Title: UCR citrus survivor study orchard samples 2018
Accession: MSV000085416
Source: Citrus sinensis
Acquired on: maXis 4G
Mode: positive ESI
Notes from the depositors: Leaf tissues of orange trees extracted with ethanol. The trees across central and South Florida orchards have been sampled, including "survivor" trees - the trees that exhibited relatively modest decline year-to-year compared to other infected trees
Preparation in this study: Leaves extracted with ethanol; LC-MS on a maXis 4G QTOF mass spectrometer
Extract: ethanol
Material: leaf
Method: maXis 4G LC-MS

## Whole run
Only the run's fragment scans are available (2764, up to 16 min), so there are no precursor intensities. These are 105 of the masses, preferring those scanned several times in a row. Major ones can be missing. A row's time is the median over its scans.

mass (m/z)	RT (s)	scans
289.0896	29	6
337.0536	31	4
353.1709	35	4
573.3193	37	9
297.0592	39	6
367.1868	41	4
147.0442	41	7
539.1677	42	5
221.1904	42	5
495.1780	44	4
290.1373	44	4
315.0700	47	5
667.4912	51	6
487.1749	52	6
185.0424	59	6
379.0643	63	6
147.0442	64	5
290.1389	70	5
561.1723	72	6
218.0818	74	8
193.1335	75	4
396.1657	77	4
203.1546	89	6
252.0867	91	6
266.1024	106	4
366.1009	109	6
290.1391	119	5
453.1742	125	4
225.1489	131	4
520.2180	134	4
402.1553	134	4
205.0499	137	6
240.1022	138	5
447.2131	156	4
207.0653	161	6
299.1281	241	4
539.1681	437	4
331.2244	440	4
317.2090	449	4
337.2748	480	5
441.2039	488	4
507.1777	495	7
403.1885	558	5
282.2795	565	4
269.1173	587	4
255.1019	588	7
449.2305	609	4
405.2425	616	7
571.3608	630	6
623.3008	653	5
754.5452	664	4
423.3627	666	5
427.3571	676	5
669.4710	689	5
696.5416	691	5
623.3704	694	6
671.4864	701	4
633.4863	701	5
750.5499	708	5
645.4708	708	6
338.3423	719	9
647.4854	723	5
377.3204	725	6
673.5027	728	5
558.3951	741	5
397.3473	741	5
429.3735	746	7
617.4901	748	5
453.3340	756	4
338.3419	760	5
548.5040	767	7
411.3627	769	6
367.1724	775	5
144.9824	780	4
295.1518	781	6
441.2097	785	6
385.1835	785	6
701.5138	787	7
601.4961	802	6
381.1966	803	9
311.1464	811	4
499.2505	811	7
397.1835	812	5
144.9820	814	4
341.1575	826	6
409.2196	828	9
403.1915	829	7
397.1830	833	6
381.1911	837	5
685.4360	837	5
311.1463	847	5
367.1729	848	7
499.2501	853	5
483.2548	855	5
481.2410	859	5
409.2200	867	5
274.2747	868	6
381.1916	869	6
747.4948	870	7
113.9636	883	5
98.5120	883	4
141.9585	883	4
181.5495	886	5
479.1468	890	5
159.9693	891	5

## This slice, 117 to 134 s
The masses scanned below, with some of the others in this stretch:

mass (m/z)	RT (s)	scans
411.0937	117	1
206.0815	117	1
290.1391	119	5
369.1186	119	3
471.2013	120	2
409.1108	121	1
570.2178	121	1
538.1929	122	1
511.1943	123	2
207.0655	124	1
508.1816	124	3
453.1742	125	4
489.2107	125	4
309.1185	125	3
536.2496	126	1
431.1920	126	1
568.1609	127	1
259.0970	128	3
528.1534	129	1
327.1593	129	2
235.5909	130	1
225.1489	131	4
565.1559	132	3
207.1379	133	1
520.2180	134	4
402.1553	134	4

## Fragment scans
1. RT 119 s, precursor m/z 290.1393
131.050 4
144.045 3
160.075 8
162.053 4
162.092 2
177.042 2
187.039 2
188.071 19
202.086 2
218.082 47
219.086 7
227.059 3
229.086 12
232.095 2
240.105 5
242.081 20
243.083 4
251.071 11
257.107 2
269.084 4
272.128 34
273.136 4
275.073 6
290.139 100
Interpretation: Fragment formulas: 272.128 C16H18NO3+, 218.082 C12H12NO3+. Ion C16H20NO4+, likely [M+H]+ of C16H19NO4; structure open. Likely class: Quinolines and derivatives.
Ranked candidates for C16H19NO4 [M+H]+: Balfourodine, COc1cccc2c(=O)c3c(n(C)c12)OC(C(C)(C)O)C3 (0.12) | COc1cccc2c3c(c(=O)n(C)c12)CC(C(C)(C)O)O3 (0.12) | COc1c2c(nc3c(OC)cccc13)OC(C)(C)C(O)C2 (0.07) | COc1c2c(nc3c(OC)cccc13)OC(C(C)(C)O)C2 (0.04) | other (0.65)

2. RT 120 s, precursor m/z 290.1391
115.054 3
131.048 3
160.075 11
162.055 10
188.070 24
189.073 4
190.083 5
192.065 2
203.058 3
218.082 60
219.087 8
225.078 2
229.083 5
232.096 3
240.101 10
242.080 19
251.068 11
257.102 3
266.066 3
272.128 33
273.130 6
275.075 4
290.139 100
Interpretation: Ion C16H20NO4+, likely [M+H]+ of C16H19NO4; structure open. Likely class: Quinolines and derivatives.
Ranked candidates for C16H19NO4 [M+H]+: Balfourodine, COc1cccc2c(=O)c3c(n(C)c12)OC(C(C)(C)O)C3 (0.12) | COc1cccc2c3c(c(=O)n(C)c12)CC(C(C)(C)O)O3 (0.12) | COc1c2c(nc3c(OC)cccc13)OC(C)(C)C(O)C2 (0.07) | COc1c2c(nc3c(OC)cccc13)OC(C(C)(C)O)C2 (0.04) | other (0.65)

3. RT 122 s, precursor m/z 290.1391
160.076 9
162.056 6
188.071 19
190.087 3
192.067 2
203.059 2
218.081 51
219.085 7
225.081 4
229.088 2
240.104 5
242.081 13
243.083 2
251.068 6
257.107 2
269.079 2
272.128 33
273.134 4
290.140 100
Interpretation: Ion C16H20NO4+, likely [M+H]+ of C16H19NO4; structure open.
Ranked candidates for C16H19NO4 [M+H]+: Balfourodine, COc1cccc2c(=O)c3c(n(C)c12)OC(C(C)(C)O)C3 (0.12) | COc1cccc2c3c(c(=O)n(C)c12)CC(C(C)(C)O)O3 (0.12) | COc1c2c(nc3c(OC)cccc13)OC(C)(C)C(O)C2 (0.07) | COc1c2c(nc3c(OC)cccc13)OC(C(C)(C)O)C2 (0.04) | other (0.65)

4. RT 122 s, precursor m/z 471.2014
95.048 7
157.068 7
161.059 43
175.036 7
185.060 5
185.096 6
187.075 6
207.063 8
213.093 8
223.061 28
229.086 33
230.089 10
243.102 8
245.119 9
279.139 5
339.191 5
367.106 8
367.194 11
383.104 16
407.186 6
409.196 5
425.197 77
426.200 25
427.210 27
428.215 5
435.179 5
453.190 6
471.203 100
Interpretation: Likely Limonin, CC1(C)OC2CC(=O)OCC23C1CC(=O)C1(C)C3CCC2(C)C(c3ccoc3)OC(=O)C3OC321 or a close isomer (C26H30O8, [M+H]+). Likely class: Steroids and steroid derivatives.
Ranked candidates for C26H30O8 [M+H]+: Limonin, CC1(C)OC2CC(=O)OCC23C1CC(=O)C1(C)C3CCC2(C)C(c3ccoc3)OC(=O)C3OC321 (0.34) | CC1(C)OC2CC(=O)OCC23C1CC(=O)C1(C)C3CCC2(C)C(c3ccco3)OC(=O)C3OC321 (0.06) | CC(C)(O)C1CC(=O)C2(C)C3C(CC4(C)C(c5ccoc5)OC(=O)C5OC542)OC(=O)C=CC13C (0.05) | CC1(O)CC2CC(=O)OCC23C1CC(=O)C1(C)C3CCC2(C)C(c3ccoc3)OC(=O)C3OC321 (0.05) | CC1(C)OC2CCC(=O)OC23C1CC(=O)C1(C)C3CCC2(C)C(c3ccoc3)OC(=O)C3OC321 (0.03) | other (0.47)

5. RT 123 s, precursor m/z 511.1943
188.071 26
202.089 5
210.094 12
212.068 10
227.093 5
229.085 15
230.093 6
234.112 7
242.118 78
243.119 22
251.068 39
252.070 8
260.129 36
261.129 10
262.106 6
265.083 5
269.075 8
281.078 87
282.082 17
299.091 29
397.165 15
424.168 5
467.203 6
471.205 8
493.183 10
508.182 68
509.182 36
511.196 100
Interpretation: Best ion formula, uncertain: C26H32NaO9+. A better scan would help confirm this.

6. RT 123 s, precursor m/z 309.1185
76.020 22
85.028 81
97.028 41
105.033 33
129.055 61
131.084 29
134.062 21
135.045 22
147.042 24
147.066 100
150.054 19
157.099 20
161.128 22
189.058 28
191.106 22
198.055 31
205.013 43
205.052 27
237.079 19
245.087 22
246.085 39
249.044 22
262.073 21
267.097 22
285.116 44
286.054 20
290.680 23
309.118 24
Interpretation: Assigned ions: 147.066 C6H11O4+, 85.028 C4H5O2+. Best ion formula, uncertain: C12H21O9+.

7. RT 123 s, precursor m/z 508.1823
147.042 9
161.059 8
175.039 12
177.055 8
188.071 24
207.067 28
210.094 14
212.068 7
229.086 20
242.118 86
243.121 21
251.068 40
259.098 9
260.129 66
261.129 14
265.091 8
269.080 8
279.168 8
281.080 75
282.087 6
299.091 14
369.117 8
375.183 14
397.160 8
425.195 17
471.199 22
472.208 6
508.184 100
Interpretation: Composition C24H30NO11+; not identified further. A better scan would help confirm this.

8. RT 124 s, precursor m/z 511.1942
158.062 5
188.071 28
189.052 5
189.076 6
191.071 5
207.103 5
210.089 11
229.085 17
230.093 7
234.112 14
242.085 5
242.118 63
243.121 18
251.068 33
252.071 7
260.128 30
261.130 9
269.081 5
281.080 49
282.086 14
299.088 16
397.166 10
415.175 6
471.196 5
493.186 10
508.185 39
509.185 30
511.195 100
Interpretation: Best ion formula, uncertain: C26H32NaO9+. A better scan would help confirm this.

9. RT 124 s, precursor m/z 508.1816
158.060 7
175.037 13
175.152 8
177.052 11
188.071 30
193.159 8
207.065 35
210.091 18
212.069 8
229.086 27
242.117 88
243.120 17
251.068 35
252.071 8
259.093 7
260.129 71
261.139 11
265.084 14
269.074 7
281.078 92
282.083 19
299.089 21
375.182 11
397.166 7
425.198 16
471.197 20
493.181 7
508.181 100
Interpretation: Ion C24H30NO11+, likely [M+H]+ of C24H29NO11; structure open. A better scan would help confirm this.

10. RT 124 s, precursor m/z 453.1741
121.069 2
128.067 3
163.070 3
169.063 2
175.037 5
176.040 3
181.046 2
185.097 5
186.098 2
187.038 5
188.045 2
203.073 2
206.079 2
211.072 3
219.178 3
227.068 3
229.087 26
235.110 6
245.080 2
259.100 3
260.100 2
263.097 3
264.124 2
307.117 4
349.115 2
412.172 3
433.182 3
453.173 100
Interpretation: Composition C20H30NaO10+; not identified further. This ion alone may not settle the call.

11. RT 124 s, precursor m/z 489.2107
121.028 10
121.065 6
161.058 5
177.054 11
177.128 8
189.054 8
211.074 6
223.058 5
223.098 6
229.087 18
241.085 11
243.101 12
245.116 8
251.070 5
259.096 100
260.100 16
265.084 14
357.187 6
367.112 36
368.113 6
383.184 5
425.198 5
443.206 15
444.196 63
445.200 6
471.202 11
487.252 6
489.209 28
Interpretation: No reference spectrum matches. Formula: undetermined. Mass differences fit CH2O2 to 443.206. By mass alone: 121.065 C8H9O+.

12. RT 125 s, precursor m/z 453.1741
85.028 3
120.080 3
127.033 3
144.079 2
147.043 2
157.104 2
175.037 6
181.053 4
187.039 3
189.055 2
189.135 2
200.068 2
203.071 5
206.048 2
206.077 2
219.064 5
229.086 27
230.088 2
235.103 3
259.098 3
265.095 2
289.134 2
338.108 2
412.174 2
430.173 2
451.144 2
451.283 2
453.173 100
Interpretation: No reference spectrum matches. Formula: undetermined. By mass alone: 120.080 C8H10N+, 85.028 C4H5O2+.

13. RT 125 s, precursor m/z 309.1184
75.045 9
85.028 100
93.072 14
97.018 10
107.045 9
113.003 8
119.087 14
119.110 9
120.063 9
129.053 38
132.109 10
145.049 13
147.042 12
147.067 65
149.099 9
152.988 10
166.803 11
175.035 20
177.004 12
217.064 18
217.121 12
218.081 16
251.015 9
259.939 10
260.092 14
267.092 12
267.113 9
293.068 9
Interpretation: Peaks explained: 145.049 C6H9O4+, 85.028 C4H5O2+, 75.045 C3H7O2+. Best ion formula, uncertain: C12H21O9+.

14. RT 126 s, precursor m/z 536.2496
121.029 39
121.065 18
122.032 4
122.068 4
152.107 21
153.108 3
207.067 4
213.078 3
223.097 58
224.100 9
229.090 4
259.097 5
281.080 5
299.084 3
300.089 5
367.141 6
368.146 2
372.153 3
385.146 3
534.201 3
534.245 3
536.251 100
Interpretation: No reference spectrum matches. Formula: undetermined. By mass alone: 152.107 C9H14NO+, 121.065 C8H9O+.

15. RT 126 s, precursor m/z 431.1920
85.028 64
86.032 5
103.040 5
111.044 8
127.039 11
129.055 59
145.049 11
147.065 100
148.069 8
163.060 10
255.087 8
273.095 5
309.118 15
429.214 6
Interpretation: Likely 2-Phenylethyl D-rutinoside, CC1OC(OCC2OC(OCCc3ccccc3)C(O)C(O)C2O)C(O)C(O)C1O or a close isomer (C20H30O10, [M+H]+). Likely class: Organooxygen compounds.
Ranked candidates for C20H30O10 [M+H]+: 2-Phenylethyl D-rutinoside, CC1OC(OCC2OC(OCCc3ccccc3)C(O)C(O)C2O)C(O)C(O)C1O (0.18) | other (0.82)

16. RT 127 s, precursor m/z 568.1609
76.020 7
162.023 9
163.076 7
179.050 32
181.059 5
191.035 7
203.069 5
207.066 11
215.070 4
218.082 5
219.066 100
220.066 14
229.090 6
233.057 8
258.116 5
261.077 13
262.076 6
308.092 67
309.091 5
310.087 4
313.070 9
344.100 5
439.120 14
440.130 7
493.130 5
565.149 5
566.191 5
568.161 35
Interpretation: Ion C24H30N3O11S+, likely [M+H]+ of C24H29N3O11S; structure open. Likely class: Carboxylic acids and derivatives.
Ranked candidates for C24H29N3O11S [M+H]+: COc1cc2oc(=O)ccc2cc1C(SCC(NC(=O)CCC(N)C(=O)O)C(=O)NCC(=O)O)C(O)C(C)=O (0.10) | CC1(C)Oc2cc(O)c3ccc(=O)oc3c2C(SCC(NC(=O)CCC(N)C(=O)O)C(=O)NCC(=O)O)C1O (in silico) (0.09) | CC1(C)Oc2c(O)cc3ccc(=O)oc3c2C(SCC(NC(=O)CCC(N)C(=O)O)C(=O)NCC(=O)O)C1O (in silico) (0.03) | other (0.78)

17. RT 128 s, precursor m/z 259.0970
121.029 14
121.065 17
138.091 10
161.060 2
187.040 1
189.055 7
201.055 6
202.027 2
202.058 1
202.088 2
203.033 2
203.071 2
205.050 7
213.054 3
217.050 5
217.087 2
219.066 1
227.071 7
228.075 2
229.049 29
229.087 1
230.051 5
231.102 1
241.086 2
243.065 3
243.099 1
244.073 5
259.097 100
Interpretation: Composition C15H15O4+; not identified further.

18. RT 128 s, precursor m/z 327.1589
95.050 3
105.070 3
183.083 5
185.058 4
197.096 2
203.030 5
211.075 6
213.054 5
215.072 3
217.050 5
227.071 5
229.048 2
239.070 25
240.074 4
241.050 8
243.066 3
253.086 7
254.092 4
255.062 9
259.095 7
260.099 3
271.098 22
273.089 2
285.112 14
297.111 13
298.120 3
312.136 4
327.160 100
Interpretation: Ion C20H23O4+, likely [M+H]+ of C20H22O4; structure open.
Ranked candidates for C20H22O4 [M+H]+: Dentatin, C=CC(C)(C)c1c2c(c(OC)c3ccc(=O)oc13)C=CC(C)(C)O2 (0.29) | C=CC(C)(C)c1c(OC)c2c(c3ccc(=O)oc13)OC(C)(C)C=C2 (0.17) | other (0.54)

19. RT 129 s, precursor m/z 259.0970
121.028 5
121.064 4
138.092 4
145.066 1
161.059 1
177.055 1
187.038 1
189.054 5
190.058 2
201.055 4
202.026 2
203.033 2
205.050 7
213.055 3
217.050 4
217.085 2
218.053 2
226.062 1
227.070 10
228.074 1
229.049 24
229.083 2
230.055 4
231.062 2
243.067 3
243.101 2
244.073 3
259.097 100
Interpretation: Assigned product ions: 229.049 C13H9O4+, 227.070 C14H11O3+. Composition C15H15O4+; not identified further.

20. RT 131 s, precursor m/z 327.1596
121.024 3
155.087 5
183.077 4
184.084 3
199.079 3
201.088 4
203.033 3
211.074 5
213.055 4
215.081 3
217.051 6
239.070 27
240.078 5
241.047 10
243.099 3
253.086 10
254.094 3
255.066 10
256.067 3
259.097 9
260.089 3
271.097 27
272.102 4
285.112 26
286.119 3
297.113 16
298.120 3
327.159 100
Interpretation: Ion C20H23O4+, likely [M+H]+ of C20H22O4; structure open.
Ranked candidates for C20H22O4 [M+H]+: Dentatin, C=CC(C)(C)c1c2c(c(OC)c3ccc(=O)oc13)C=CC(C)(C)O2 (0.29) | C=CC(C)(C)c1c(OC)c2c(c3ccc(=O)oc13)OC(C)(C)C=C2 (0.17) | other (0.54)

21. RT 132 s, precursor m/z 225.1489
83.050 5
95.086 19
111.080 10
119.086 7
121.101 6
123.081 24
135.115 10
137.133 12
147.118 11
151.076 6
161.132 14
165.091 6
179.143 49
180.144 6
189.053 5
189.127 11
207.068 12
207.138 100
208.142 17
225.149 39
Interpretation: Assigned ions: 207.138 C13H19O2+, 179.143 C12H19O+, 123.081 C8H11O+, 95.086 C7H11+. Composition C13H21O3+; not identified further.

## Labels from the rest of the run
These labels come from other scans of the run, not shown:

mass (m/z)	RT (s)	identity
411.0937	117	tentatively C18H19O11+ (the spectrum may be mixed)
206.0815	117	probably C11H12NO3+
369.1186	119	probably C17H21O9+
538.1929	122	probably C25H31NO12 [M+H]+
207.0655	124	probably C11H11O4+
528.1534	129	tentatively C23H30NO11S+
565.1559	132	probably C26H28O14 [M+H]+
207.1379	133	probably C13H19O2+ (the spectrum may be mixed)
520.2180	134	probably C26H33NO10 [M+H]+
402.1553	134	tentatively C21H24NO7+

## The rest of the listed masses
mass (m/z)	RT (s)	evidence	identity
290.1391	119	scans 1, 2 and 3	probably C16H19NO4 [M+H]+
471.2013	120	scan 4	likely Limonin or an isomer, C26H30O8 [M+H]+
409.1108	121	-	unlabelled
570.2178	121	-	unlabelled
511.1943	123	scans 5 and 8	tentatively C26H32NaO9+
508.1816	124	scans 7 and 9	probably C24H29NO11 [M+H]+
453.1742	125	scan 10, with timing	probably [M+Na]+ of the molecule that gives 431.1920 (likely 2-Phenylethyl D-rutinoside or an isomer)
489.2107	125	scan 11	unlabelled
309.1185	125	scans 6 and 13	tentatively C12H21O9+
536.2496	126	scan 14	unlabelled
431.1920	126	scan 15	likely 2-Phenylethyl D-rutinoside or an isomer, C20H30O10 [M+H]+
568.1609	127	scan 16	probably C24H29N3O11S [M+H]+
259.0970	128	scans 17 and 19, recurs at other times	C15H15O4+ (perhaps background, or a peak's tail)
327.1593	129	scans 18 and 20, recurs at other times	probably C20H22O4 [M+H]+ (perhaps background, or a peak's tail)
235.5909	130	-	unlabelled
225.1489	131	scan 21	C13H21O3+

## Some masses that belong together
- At 126 s, 2 masses probably come from one molecule, likely 2-Phenylethyl D-rutinoside or an isomer (C20H30O10): 431.1920 [M+H]+ and 453.1742 [M+Na]+.